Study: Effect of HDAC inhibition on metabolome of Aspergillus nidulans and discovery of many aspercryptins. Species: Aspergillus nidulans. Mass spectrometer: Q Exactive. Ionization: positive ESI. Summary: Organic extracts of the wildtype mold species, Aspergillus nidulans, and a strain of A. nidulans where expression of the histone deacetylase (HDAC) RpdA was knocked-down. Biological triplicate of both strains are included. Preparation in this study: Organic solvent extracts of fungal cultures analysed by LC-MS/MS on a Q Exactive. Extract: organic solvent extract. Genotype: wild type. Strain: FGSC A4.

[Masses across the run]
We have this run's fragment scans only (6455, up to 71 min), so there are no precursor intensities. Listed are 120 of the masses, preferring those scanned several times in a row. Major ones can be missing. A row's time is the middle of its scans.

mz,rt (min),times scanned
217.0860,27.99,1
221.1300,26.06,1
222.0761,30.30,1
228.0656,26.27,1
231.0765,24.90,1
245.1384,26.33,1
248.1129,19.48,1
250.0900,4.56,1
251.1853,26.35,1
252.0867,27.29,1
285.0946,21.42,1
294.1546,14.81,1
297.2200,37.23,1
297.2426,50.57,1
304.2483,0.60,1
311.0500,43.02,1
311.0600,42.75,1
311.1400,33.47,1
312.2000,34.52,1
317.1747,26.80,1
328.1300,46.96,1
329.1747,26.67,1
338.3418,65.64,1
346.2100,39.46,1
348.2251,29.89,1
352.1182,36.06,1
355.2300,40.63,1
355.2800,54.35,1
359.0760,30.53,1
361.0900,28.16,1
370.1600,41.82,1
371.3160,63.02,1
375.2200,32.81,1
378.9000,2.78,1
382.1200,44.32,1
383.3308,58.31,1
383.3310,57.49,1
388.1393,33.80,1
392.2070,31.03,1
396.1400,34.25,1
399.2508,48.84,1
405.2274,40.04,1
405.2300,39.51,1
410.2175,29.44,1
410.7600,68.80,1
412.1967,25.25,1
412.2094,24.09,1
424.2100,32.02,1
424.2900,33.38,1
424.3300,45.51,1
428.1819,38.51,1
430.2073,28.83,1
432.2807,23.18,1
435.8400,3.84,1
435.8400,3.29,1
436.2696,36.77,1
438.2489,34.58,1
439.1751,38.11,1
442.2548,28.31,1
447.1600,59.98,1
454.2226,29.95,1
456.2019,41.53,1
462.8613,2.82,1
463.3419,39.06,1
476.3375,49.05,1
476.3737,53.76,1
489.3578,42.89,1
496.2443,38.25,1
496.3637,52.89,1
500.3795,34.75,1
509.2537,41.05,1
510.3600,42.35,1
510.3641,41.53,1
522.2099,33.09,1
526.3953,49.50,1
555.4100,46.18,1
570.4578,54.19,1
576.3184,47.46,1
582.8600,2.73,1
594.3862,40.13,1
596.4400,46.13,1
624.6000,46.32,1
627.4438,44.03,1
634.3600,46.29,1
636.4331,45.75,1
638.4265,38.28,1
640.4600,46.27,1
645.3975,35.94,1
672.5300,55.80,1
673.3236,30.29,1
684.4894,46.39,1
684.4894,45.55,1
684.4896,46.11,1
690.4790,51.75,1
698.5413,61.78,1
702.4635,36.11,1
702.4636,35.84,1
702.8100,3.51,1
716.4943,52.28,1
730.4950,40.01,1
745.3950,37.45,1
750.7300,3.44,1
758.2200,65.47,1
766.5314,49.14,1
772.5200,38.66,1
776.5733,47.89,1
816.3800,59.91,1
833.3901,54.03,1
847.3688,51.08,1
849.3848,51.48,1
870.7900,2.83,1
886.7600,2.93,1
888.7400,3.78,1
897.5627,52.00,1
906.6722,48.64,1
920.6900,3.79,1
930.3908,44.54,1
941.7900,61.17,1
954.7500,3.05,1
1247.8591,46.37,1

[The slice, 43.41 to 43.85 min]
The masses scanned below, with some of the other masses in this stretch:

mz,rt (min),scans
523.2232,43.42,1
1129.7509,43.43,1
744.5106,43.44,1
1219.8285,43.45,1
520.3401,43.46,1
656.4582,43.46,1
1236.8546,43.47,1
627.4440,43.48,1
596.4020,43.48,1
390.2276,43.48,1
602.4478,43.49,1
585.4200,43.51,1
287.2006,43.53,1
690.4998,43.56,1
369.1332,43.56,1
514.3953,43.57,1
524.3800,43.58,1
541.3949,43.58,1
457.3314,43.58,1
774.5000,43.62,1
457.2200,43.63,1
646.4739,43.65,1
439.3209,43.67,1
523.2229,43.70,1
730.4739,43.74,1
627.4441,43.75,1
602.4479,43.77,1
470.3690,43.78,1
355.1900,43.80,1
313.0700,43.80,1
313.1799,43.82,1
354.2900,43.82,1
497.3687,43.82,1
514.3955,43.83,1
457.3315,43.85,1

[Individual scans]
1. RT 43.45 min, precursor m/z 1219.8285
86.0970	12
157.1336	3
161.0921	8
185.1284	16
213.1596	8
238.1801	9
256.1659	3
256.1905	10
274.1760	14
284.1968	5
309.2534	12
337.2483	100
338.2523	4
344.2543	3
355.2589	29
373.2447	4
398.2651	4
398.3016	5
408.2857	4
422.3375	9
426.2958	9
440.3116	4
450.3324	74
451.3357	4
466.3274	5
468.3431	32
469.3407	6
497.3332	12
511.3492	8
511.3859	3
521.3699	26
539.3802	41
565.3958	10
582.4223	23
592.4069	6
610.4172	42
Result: C62H111N10O14+; most likely C31H55N5O7 as [2M+H]+. No structure assigned. Another ion of the same compound would help confirm this. Confidence 0.93.
Annotated peaks:
  m/z 86.0970 C5H12N+
  m/z 161.0921 C6H13N2O3+
  m/z 185.1284 C9H17N2O2+
  m/z 213.1596 C11H21N2O2+
  m/z 238.1801 C14H24NO2+
  m/z 256.1905 C14H26NO3+
  m/z 274.1760 C12H24N3O4+
  m/z 284.1968 C14H26N3O3+

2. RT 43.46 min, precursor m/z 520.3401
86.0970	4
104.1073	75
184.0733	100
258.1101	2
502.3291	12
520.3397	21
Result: LPC 18:2, C26H50NO7P, [M+H]+; lysophosphatidylcholine by its class-specific fragments.
Annotated peaks:
  m/z 86.0970 C5H12N+
  m/z 104.1073 C5H14NO+
  m/z 184.0733 C5H15NO4P+
  m/z 502.3291 C26H49NO6P+ (H2O lost)
  m/z 520.3397 C26H51NO7P+ (precursor)

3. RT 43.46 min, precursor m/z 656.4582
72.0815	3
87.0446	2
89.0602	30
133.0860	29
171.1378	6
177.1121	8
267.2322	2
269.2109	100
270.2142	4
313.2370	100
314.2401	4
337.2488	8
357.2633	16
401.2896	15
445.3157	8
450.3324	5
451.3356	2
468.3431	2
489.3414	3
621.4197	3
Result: C32H66NO12+; most likely C32H62O12 as [M+NH4]+. No structure assigned. Confidence 0.90.
Annotated peaks:
  m/z 89.0602 C4H9O2+
  m/z 133.0860 C6H13O3+
  m/z 171.1378 C10H19O2+
  m/z 177.1121 C8H17O4+
  m/z 269.2109 C16H29O3+
  m/z 313.2370 C18H33O4+
  m/z 357.2633 C20H37O5+
Possible structures for C32H62O12 [M+NH4]+ (probability):
  O=C(O)CCCCCCCCCCCCCCC(=O)OCCOCCOCCOCCOCCOCCOCCOCCO (in silico) 16%
  none of these 84%

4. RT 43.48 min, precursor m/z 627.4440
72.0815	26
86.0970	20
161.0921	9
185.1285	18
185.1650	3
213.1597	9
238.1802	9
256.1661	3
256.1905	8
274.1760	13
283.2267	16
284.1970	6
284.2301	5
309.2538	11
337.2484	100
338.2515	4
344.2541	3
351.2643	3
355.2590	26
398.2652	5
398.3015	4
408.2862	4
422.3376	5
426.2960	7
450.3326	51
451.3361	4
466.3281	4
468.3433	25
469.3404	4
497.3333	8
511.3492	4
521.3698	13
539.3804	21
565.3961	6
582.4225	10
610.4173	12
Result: Appears at about the same time as scan 1, and together they fit one molecule, C31H55N5O7, as [2M+H]+ there and [M+NH4]+ here. So this ion is probably C31H59N6O7+.
Annotated peaks:
  m/z 72.0815 C4H10N+
  m/z 86.0970 C5H12N+
  m/z 161.0921 C6H13N2O3+
  m/z 185.1285 C9H17N2O2+
  m/z 213.1597 C11H21N2O2+
  m/z 238.1802 C14H24NO2+
  m/z 256.1905 C14H26NO3+
  m/z 274.1760 C12H24N3O4+
  m/z 283.2267 C17H31O3+
  m/z 284.1970 C14H26N3O3+
  m/z 309.2538 C18H33N2O2+
  m/z 398.2652 C20H36N3O5+
  m/z 408.2862 C22H38N3O4+
  m/z 468.3433 C25H46N3O5+ (C6H13N3O2 lost)
  m/z 469.3404 C24H45N4O5+ (C7H14N2O2 lost)
  m/z 497.3333 C25H45N4O6+ (C6H14N2O lost)
  m/z 511.3492 C26H47N4O6+ (C5H12N2O lost)
  m/z 539.3804 C28H51N4O6+ (C3H8N2O lost)
  m/z 565.3961 C30H53N4O6+ (CH6N2O lost)
  m/z 582.4225 C30H56N5O6+ (CH3NO lost)
  m/z 610.4173 C31H56N5O7+ (NH3 lost)

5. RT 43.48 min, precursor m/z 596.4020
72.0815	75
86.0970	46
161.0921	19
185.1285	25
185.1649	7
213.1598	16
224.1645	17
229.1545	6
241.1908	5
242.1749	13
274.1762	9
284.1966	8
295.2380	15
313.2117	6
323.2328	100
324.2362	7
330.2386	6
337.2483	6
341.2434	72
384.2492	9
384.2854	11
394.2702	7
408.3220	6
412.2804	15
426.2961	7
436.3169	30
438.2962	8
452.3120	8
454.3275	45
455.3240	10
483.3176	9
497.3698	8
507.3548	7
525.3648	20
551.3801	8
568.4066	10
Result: C30H54N5O7+; most likely C30H53N5O7 as [M+H]+. No structure assigned. Confidence 1.00.
Annotated peaks:
  m/z 72.0815 C4H10N+
  m/z 86.0970 C5H12N+
  m/z 161.0921 C6H13N2O3+
  m/z 185.1285 C9H17N2O2+
  m/z 185.1649 C10H21N2O+
  m/z 213.1598 C11H21N2O2+
  m/z 224.1645 C13H22NO2+
  m/z 229.1545 C11H21N2O3+
  m/z 241.1908 C13H25N2O2+
  m/z 242.1749 C13H24NO3+
  m/z 274.1762 C12H24N3O4+
  m/z 284.1966 C14H26N3O3+
  m/z 295.2380 C17H31N2O2+
  m/z 323.2328 C18H31N2O3+
  m/z 330.2386 C16H32N3O4+
  m/z 341.2434 C18H33N2O4+
  m/z 384.2492 C19H34N3O5+
  m/z 384.2854 C20H38N3O4+
  m/z 394.2702 C21H36N3O4+
  m/z 408.3220 C23H42N3O3+ (C7H12N2O4 lost)
  m/z 412.2804 C21H38N3O5+ (C9H16N2O2 lost)
  m/z 426.2961 C22H40N3O5+ (C8H14N2O2 lost)
  m/z 436.3169 C24H42N3O4+ (C6H12N2O3 lost)
  m/z 438.2962 C23H40N3O5+ (C7H14N2O2 lost)
  m/z 452.3120 C24H42N3O5+ (C6H12N2O2 lost)
  m/z 454.3275 C24H44N3O5+ (C6H10N2O2 lost)
  m/z 455.3240 C23H43N4O5+ (C7H11NO2 lost)
  m/z 483.3176 C24H43N4O6+ (C6H11NO lost)
  m/z 497.3698 C26H49N4O5+ (C4H5NO2 lost)
  m/z 507.3548 C27H47N4O5+ (C3H7NO2 lost)
  m/z 525.3648 C27H49N4O6+ (C3H5NO lost)
  m/z 551.3801 C29H51N4O6+ (CH3NO lost)
  m/z 568.4066 C29H54N5O6+ (CO lost)

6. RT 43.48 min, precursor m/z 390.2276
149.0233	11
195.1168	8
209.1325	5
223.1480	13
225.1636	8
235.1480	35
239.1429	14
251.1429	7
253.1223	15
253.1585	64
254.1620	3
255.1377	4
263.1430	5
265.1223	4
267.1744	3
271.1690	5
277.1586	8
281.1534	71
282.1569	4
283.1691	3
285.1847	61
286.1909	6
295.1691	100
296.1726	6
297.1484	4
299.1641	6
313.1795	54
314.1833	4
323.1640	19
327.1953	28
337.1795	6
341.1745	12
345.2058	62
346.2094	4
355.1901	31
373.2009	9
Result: C22H32NO5+; most likely C22H28O5 as [M+NH4]+. No structure assigned. Confidence 0.90.
Annotated peaks:
  m/z 149.0233 C8H5O3+
  m/z 195.1168 C15H15+ (C7H17NO5 lost)
  m/z 209.1325 C16H17+ (C6H15NO5 lost)
  m/z 223.1480 C17H19+ (C5H13NO5 lost)
  m/z 225.1636 C17H21+ (C5H11NO5 lost)
  m/z 239.1429 C17H19O+ (C5H13NO4 lost)
  m/z 253.1585 C18H21O+ (C4H11NO4 lost)
  m/z 263.1430 C19H19O+
  m/z 271.1690 C18H23O2+ (C4H9NO3 lost)
  m/z 277.1586 C20H21O+
  m/z 281.1534 C19H21O2+
  m/z 285.1847 C19H25O2+ (C3H7NO3 lost)
  m/z 295.1691 C20H23O2+
  m/z 297.1484 C19H21O3+
  m/z 299.1641 C19H23O3+ (C3H9NO2 lost)
  m/z 313.1795 C20H25O3+ (C2H7NO2 lost)
  m/z 323.1640 C21H23O3+
  m/z 327.1953 C21H27O3+ (CH5NO2 lost)
  m/z 337.1795 C22H25O3+ (2 H2O + NH3 lost)
  m/z 341.1745 C21H25O4+
  m/z 345.2058 C21H29O4+ (CH3NO lost)
  m/z 355.1901 C22H27O4+ (H2O + NH3 lost)
  m/z 373.2009 C22H29O5+ (NH3 lost)

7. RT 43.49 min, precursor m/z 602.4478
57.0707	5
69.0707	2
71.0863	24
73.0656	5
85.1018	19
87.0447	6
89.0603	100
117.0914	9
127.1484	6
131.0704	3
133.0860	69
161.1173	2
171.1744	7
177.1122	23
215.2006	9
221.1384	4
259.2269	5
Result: [M+NH4]+ of C29H60O11; best candidate, uncertain: CCCCCCCCCOCCOCCOCCOCCOCCOCCOCCOCCOCCOCCO. Confidence 0.60.
Annotated peaks:
  m/z 57.0707 C4H9+
  m/z 71.0863 C5H11+
  m/z 73.0656 C4H9O+
  m/z 85.1018 C6H13+
  m/z 87.0447 C4H7O2+
  m/z 89.0603 C4H9O2+
  m/z 117.0914 C6H13O2+
  m/z 127.1484 C9H19+
  m/z 133.0860 C6H13O3+
  m/z 171.1744 C11H23O+
  m/z 177.1122 C8H17O4+
  m/z 215.2006 C13H27O2+
  m/z 259.2269 C15H31O3+
Possible structures for C29H60O11 [M+NH4]+ (probability):
  CCCCCCCCCOCCOCCOCCOCCOCCOCCOCCOCCOCCOCCO 60%
  none of these 40%

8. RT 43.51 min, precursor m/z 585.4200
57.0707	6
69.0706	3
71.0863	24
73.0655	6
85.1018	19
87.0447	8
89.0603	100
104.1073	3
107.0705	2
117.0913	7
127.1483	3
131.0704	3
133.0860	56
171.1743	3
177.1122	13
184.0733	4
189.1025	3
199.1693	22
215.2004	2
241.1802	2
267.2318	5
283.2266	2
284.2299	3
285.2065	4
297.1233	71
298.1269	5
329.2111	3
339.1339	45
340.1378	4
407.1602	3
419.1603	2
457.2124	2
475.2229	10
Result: Appears at about the same time as scan 7, and the two masses fit one molecule, C29H60O11, as [M+NH4]+ there and [M+H]+ here. So this ion is probably C29H61O11+.
Annotated peaks:
  m/z 57.0707 C4H9+
  m/z 71.0863 C5H11+
  m/z 73.0655 C4H9O+
  m/z 85.1018 C6H13+
  m/z 87.0447 C4H7O2+
  m/z 89.0603 C4H9O2+
  m/z 117.0913 C6H13O2+
  m/z 133.0860 C6H13O3+
  m/z 177.1122 C8H17O4+
  m/z 199.1693 C12H23O2+
  m/z 267.2318 C17H31O2+
Possible structures for C29H60O11 [M+H]+ (probability):
  CCCCCCCCCOCCOCCOCCOCCOCCOCCOCCOCCOCCOCCO 49%
  none of these 51%

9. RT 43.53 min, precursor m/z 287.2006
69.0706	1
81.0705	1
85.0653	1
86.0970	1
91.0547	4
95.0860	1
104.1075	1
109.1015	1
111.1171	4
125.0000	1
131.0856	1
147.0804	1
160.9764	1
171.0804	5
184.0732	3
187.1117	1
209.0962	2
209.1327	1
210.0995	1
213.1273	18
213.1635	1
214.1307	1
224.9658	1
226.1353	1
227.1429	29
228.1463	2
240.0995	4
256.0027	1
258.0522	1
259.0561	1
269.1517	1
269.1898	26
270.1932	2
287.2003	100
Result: C19H27O2+; most likely C19H26O2 as [M+H]+. No structure assigned. Confidence 0.89. Class: Prenol lipids.
Annotated peaks:
  m/z 69.0706 C5H9+
  m/z 91.0547 C7H7+ (C12H20O2 lost)
  m/z 111.1171 C8H15+ (C11H12O2 lost)
  m/z 171.0804 C12H11O+ (C7H16O lost)
  m/z 213.1273 C15H17O+ (C4H10O lost)
  m/z 227.1429 C16H19O+ (C3H8O lost)
  m/z 269.1898 C19H25O+ (H2O lost)
  m/z 287.2003 C19H27O2+ (precursor)
Possible structures for C19H26O2 [M+H]+ (probability):
  19-Nor-4-hydroxyabieta-8,11,13-trien-7-one, CC(C)c1ccc2c(c1)C(=O)CC1C(C)(O)CCCC21C 40%
  1,12-dihydroxy-20-norabieta-5(10),8,11,13-tetraene, CC(C)c1cc2c(cc1O)C1=C(CC2)C(C)(C)CCC1O 10%
  COc1cc2c(cc1C(C)C)C=C1C(C)(O)CCCC12C 6%
  none of these 44%

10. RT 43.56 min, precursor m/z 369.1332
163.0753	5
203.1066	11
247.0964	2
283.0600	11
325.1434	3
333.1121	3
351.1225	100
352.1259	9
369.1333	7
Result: C21H21O6+; most likely C21H20O6 as [M+H]+. No structure assigned. Confidence 0.93.
Annotated peaks:
  m/z 163.0753 C10H11O2+
  m/z 203.1066 C13H15O2+ (C8H6O4 lost)
  m/z 283.0600 C16H11O5+ (C5H10O lost)
  m/z 351.1225 C21H19O5+ (H2O lost)
  m/z 369.1333 C21H21O6+ (precursor)
Possible structures for C21H20O6 [M+H]+ (probability):
  Primarolide A, COc1c(C)cc2c(c1O)C(=O)OC2c1c(O)ccc2c1OC(C)(C)C=C2 17%
  1',2'-epoxy-3',4'-didehydro-penicillide, C=C(C)C1OC1c1ccc2c(c1OC)C(=O)OCc1cc(C)cc(O)c1O2 7%
  none of these 76%

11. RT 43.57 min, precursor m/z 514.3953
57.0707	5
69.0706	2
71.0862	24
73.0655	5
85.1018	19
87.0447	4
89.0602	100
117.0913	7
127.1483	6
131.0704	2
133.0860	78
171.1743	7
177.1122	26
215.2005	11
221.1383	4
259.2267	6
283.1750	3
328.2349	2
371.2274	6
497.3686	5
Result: C25H56NO9+; most likely C25H52O9 as [M+NH4]+. No structure assigned. Confidence 0.94.
Annotated peaks:
  m/z 57.0707 C4H9+
  m/z 71.0862 C5H11+
  m/z 73.0655 C4H9O+
  m/z 85.1018 C6H13+
  m/z 87.0447 C4H7O2+
  m/z 89.0602 C4H9O2+
  m/z 117.0913 C6H13O2+
  m/z 127.1483 C9H19+
  m/z 133.0860 C6H13O3+
  m/z 171.1743 C11H23O+
  m/z 177.1122 C8H17O4+
  m/z 215.2005 C13H27O2+
  m/z 221.1383 C10H21O5+
  m/z 259.2267 C15H31O3+
  m/z 371.2274 C16H35O9+ (C9H21N lost)
  m/z 497.3686 C25H53O9+ (NH3 lost)
Possible structures for C25H52O9 [M+NH4]+ (probability):
  CCCCCCCCCOCCOCCOCCOCCOCCOCCOCCOCCO 46%
  CC(C)CCCCCCOCCOCCOCCOCCOCCOCCOCCOCCO (in silico) 3%
  none of these 51%

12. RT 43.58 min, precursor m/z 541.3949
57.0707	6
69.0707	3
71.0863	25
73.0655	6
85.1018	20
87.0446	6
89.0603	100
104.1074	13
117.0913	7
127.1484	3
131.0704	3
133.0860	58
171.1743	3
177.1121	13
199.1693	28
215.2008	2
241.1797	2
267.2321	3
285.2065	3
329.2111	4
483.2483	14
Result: [M+H]+ of C27H56O10; a weak lead is CCCCCCCCCOCCOCCOCCOCCOCCOCCOCCOCCOCCO or something close to it. Confidence 0.52.
Annotated peaks:
  m/z 57.0707 C4H9+
  m/z 71.0863 C5H11+
  m/z 73.0655 C4H9O+
  m/z 85.1018 C6H13+
  m/z 87.0446 C4H7O2+
  m/z 89.0603 C4H9O2+
  m/z 117.0913 C6H13O2+
  m/z 133.0860 C6H13O3+
  m/z 177.1121 C8H17O4+
  m/z 199.1693 C12H23O2+
Possible structures for C27H56O10 [M+H]+ (probability):
  CCCCCCCCCOCCOCCOCCOCCOCCOCCOCCOCCOCCO 41%
  none of these 59%

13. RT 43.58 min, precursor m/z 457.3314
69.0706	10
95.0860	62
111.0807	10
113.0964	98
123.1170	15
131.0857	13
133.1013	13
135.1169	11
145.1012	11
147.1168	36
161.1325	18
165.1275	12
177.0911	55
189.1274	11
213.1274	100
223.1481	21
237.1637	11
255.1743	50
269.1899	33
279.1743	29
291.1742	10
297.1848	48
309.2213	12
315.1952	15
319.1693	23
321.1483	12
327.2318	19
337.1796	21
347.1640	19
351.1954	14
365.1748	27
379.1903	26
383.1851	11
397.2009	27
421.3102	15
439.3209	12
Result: Composition C29H45O4+; not identified further. Confidence 0.99.
Annotated peaks:
  m/z 69.0706 C5H9+
  m/z 95.0860 C7H11+
  m/z 111.0807 C7H11O+
  m/z 113.0964 C7H13O+
  m/z 123.1170 C9H15+
  m/z 131.0857 C10H11+
  m/z 133.1013 C10H13+
  m/z 135.1169 C10H15+
  m/z 145.1012 C11H13+
  m/z 147.1168 C11H15+
  m/z 161.1325 C12H17+
  m/z 165.1275 C11H17O+
  m/z 177.0911 C11H13O2+
  m/z 189.1274 C13H17O+
  m/z 213.1274 C15H17O+
  m/z 223.1481 C17H19+
  m/z 237.1637 C18H21+
  m/z 255.1743 C18H23O+
  m/z 269.1899 C19H25O+ (C10H20O3 lost)
  m/z 297.1848 C20H25O2+ (C9H20O2 lost)
  m/z 309.2213 C22H29O+ (C7H16O3 lost)
  m/z 315.1952 C20H27O3+ (C9H18O lost)
  m/z 327.2318 C22H31O2+ (C7H14O2 lost)
  m/z 421.3102 C29H41O2+ (2 H2O lost)
  m/z 439.3209 C29H43O3+ (H2O lost)

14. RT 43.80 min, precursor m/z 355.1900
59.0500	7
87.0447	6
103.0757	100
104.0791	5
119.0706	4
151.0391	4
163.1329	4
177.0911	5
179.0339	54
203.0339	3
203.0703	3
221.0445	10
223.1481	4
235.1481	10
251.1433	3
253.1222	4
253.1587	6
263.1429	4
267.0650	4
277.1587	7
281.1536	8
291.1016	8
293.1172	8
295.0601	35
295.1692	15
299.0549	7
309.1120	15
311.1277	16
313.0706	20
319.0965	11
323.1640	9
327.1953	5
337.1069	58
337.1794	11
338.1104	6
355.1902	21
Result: Best ion formula, uncertain: C22H27O4+. Confidence 0.65.
Annotated peaks:
  m/z 59.0500 C3H7O+
  m/z 87.0447 C4H7O2+
  m/z 103.0757 C5H11O2+
  m/z 151.0391 C8H7O3+
  m/z 177.0911 C11H13O2+ (C11H14O2 lost)
  m/z 179.0339 C9H7O4+ (C13H20 lost)
  m/z 223.1481 C17H19+ (C5H8O4 lost)
  m/z 235.1481 C18H19+ (C4H8O4 lost)
  m/z 253.1222 C17H17O2+ (C5H10O2 lost)
  m/z 253.1587 C18H21O+ (C4H6O3 lost)
  m/z 277.1587 C20H21O+ (C2H6O3 lost)
  m/z 281.1536 C19H21O2+ (C3H6O2 lost)
  m/z 293.1172 C19H17O3+
  m/z 295.1692 C20H23O2+ (C2H4O2 lost)
  m/z 311.1277 C19H19O4+ (C3H8 lost)
  m/z 323.1640 C21H23O3+ (CH4O lost)
  m/z 327.1953 C21H27O3+ (CO lost)
  m/z 337.1794 C22H25O3+ (H2O lost)
  m/z 355.1902 C22H27O4+ (precursor)

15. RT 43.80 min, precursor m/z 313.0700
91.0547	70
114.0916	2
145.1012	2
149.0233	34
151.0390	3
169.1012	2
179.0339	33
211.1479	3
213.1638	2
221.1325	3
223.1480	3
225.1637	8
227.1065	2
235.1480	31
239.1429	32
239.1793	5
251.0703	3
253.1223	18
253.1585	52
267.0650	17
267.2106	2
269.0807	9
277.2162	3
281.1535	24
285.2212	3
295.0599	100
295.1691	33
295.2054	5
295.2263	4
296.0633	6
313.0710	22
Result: C17H13O6+; most likely C17H12O6 as [M+H]+. No structure assigned. Confidence 0.75.
Annotated peaks:
  m/z 91.0547 C7H7+
  m/z 149.0233 C8H5O3+ (C9H8O3 lost)
  m/z 179.0339 C9H7O4+ (C8H6O2 lost)
  m/z 267.0650 C16H11O4+ (CH2O2 lost)
  m/z 269.0807 C16H13O4+ (CO2 lost)
  m/z 295.0599 C17H11O5+ (H2O lost)
  m/z 313.0710 C17H13O6+ (precursor)

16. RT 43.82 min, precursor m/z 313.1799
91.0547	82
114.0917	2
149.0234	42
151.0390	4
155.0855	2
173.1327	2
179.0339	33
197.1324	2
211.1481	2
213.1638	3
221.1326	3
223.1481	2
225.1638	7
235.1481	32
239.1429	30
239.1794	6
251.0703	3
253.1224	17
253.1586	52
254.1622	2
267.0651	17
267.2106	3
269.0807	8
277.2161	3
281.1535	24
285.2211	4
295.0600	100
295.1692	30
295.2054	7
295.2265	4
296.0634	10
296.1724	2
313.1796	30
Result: Composition C20H25O3+; not identified further. Confidence 0.99.
Annotated peaks:
  m/z 91.0547 C7H7+
  m/z 149.0234 C8H5O3+ (C12H20 lost)
  m/z 225.1638 C17H21+ (C3H4O3 lost)
  m/z 235.1481 C18H19+ (C2H6O3 lost)
  m/z 239.1429 C17H19O+ (C3H6O2 lost)
  m/z 239.1794 C18H23+ (C2H2O3 lost)
  m/z 253.1224 C17H17O2+ (C3H8O lost)
  m/z 253.1586 C18H21O+ (C2H4O2 lost)
  m/z 281.1535 C19H21O2+ (CH4O lost)
  m/z 295.1692 C20H23O2+ (H2O lost)
  m/z 313.1796 C20H25O3+ (precursor)

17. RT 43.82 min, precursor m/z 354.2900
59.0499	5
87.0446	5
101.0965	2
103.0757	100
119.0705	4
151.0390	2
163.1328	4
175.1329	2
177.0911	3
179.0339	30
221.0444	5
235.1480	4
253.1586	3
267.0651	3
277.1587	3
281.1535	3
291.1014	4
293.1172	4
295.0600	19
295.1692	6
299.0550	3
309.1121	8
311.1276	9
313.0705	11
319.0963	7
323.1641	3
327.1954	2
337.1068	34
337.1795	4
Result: By mass alone: 103.0757 C5H11O2+, 87.0446 C4H7O2+, 59.0499 C3H7O+.

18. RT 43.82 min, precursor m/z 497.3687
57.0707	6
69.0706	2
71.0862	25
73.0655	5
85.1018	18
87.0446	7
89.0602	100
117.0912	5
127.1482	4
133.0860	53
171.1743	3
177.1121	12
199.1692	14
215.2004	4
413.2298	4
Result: C25H53O9+; most likely C25H52O9 as [M+H]+. No structure assigned. Confidence 0.97.
Annotated peaks:
  m/z 57.0707 C4H9+
  m/z 71.0862 C5H11+
  m/z 73.0655 C4H9O+
  m/z 85.1018 C6H13+
  m/z 87.0446 C4H7O2+
  m/z 89.0602 C4H9O2+
  m/z 117.0912 C6H13O2+
  m/z 133.0860 C6H13O3+
  m/z 177.1121 C8H17O4+
  m/z 199.1692 C12H23O2+
Possible structures for C25H52O9 [M+H]+ (probability):
  CCCCCCCCCOCCOCCOCCOCCOCCOCCOCCOCCO 43%
  CC(C)CCCCCCOCCOCCOCCOCCOCCOCCOCCOCCO (in silico) 3%
  none of these 54%

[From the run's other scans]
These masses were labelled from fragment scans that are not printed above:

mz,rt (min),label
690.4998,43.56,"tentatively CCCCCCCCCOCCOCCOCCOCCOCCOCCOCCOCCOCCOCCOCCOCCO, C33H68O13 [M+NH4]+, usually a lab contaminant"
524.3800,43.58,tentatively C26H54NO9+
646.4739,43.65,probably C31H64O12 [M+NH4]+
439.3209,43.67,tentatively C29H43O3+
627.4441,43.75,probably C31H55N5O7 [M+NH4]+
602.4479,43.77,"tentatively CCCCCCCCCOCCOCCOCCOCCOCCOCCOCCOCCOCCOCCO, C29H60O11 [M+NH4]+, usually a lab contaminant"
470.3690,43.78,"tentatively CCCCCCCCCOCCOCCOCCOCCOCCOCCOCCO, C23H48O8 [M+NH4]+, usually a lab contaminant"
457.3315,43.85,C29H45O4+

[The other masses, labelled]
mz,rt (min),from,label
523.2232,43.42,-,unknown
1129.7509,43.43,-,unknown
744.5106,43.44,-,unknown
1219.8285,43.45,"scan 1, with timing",probably [2M+H]+ of the molecule that gives 627.4440 (C31H55N5O7)
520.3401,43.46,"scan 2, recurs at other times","LPC 18:2, C26H50NO7P [M+H]+ (perhaps background, or a peak's tail)"
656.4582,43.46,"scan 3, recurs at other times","probably C32H62O12 [M+NH4]+ (perhaps background, or a peak's tail)"
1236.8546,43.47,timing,probably [2M+NH4]+ of the molecule that gives 627.4440 (C31H55N5O7)
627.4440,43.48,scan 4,probably C31H55N5O7 [M+NH4]+
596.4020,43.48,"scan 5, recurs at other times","probably C30H53N5O7 [M+H]+ (perhaps background, or a peak's tail)"
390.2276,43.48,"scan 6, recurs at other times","probably C22H28O5 [M+NH4]+ (perhaps background, or a peak's tail)"
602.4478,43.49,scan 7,"tentatively CCCCCCCCCOCCOCCOCCOCCOCCOCCOCCOCCOCCOCCO, C29H60O11 [M+NH4]+, usually a lab contaminant"
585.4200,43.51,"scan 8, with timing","probably [M+H]+ of the molecule that gives 602.4478 (tentatively CCCCCCCCCOCCOCCOCCOCCOCCOCCOCCOCCOCCOCCO), usually a lab contaminant"
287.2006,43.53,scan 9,probably C19H26O2 [M+H]+
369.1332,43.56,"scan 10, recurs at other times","probably C21H20O6 [M+H]+ (perhaps background, or a peak's tail)"
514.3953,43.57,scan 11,probably C25H52O9 [M+NH4]+
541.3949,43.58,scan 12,"tentatively CCCCCCCCCOCCOCCOCCOCCOCCOCCOCCOCCOCCO or an isomer, C27H56O10 [M+H]+, usually a lab contaminant"
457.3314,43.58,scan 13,C29H45O4+
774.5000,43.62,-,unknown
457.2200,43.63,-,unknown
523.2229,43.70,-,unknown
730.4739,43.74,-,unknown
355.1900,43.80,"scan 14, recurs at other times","tentatively C22H27O4+ (perhaps background, or a peak's tail)"
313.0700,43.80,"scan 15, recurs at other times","probably C17H12O6 [M+H]+ (perhaps background, or a peak's tail)"
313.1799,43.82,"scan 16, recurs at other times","C20H25O3+ (perhaps background, or a peak's tail)"
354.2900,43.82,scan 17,unknown
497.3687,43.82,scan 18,"probably C25H52O9 [M+H]+, in a PEG-type series, so probably a contaminant"
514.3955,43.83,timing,"probably [M+NH4]+ of the molecule that gives 497.3687 (C25H52O9), in a PEG-type series, so probably a contaminant"

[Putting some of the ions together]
- At 43.48 min, 3 masses probably come from one molecule, C31H55N5O7: 627.4440 [M+NH4]+, 1219.8285 [2M+H]+ and 1236.8546 [2M+NH4]+.
- At 43.49 min, 2 masses probably come from one molecule, tentatively CCCCCCCCCOCCOCCOCCOCCOCCOCCOCCOCCOCCOCCO (C29H60O11), usually a lab contaminant: 602.4478 [M+NH4]+ and 585.4200 [M+H]+.
- At 43.82 min, 2 masses probably come from one molecule, C25H52O9, in a PEG-type series, so probably a contaminant: 497.3687 [M+H]+ and 514.3955 [M+NH4]+.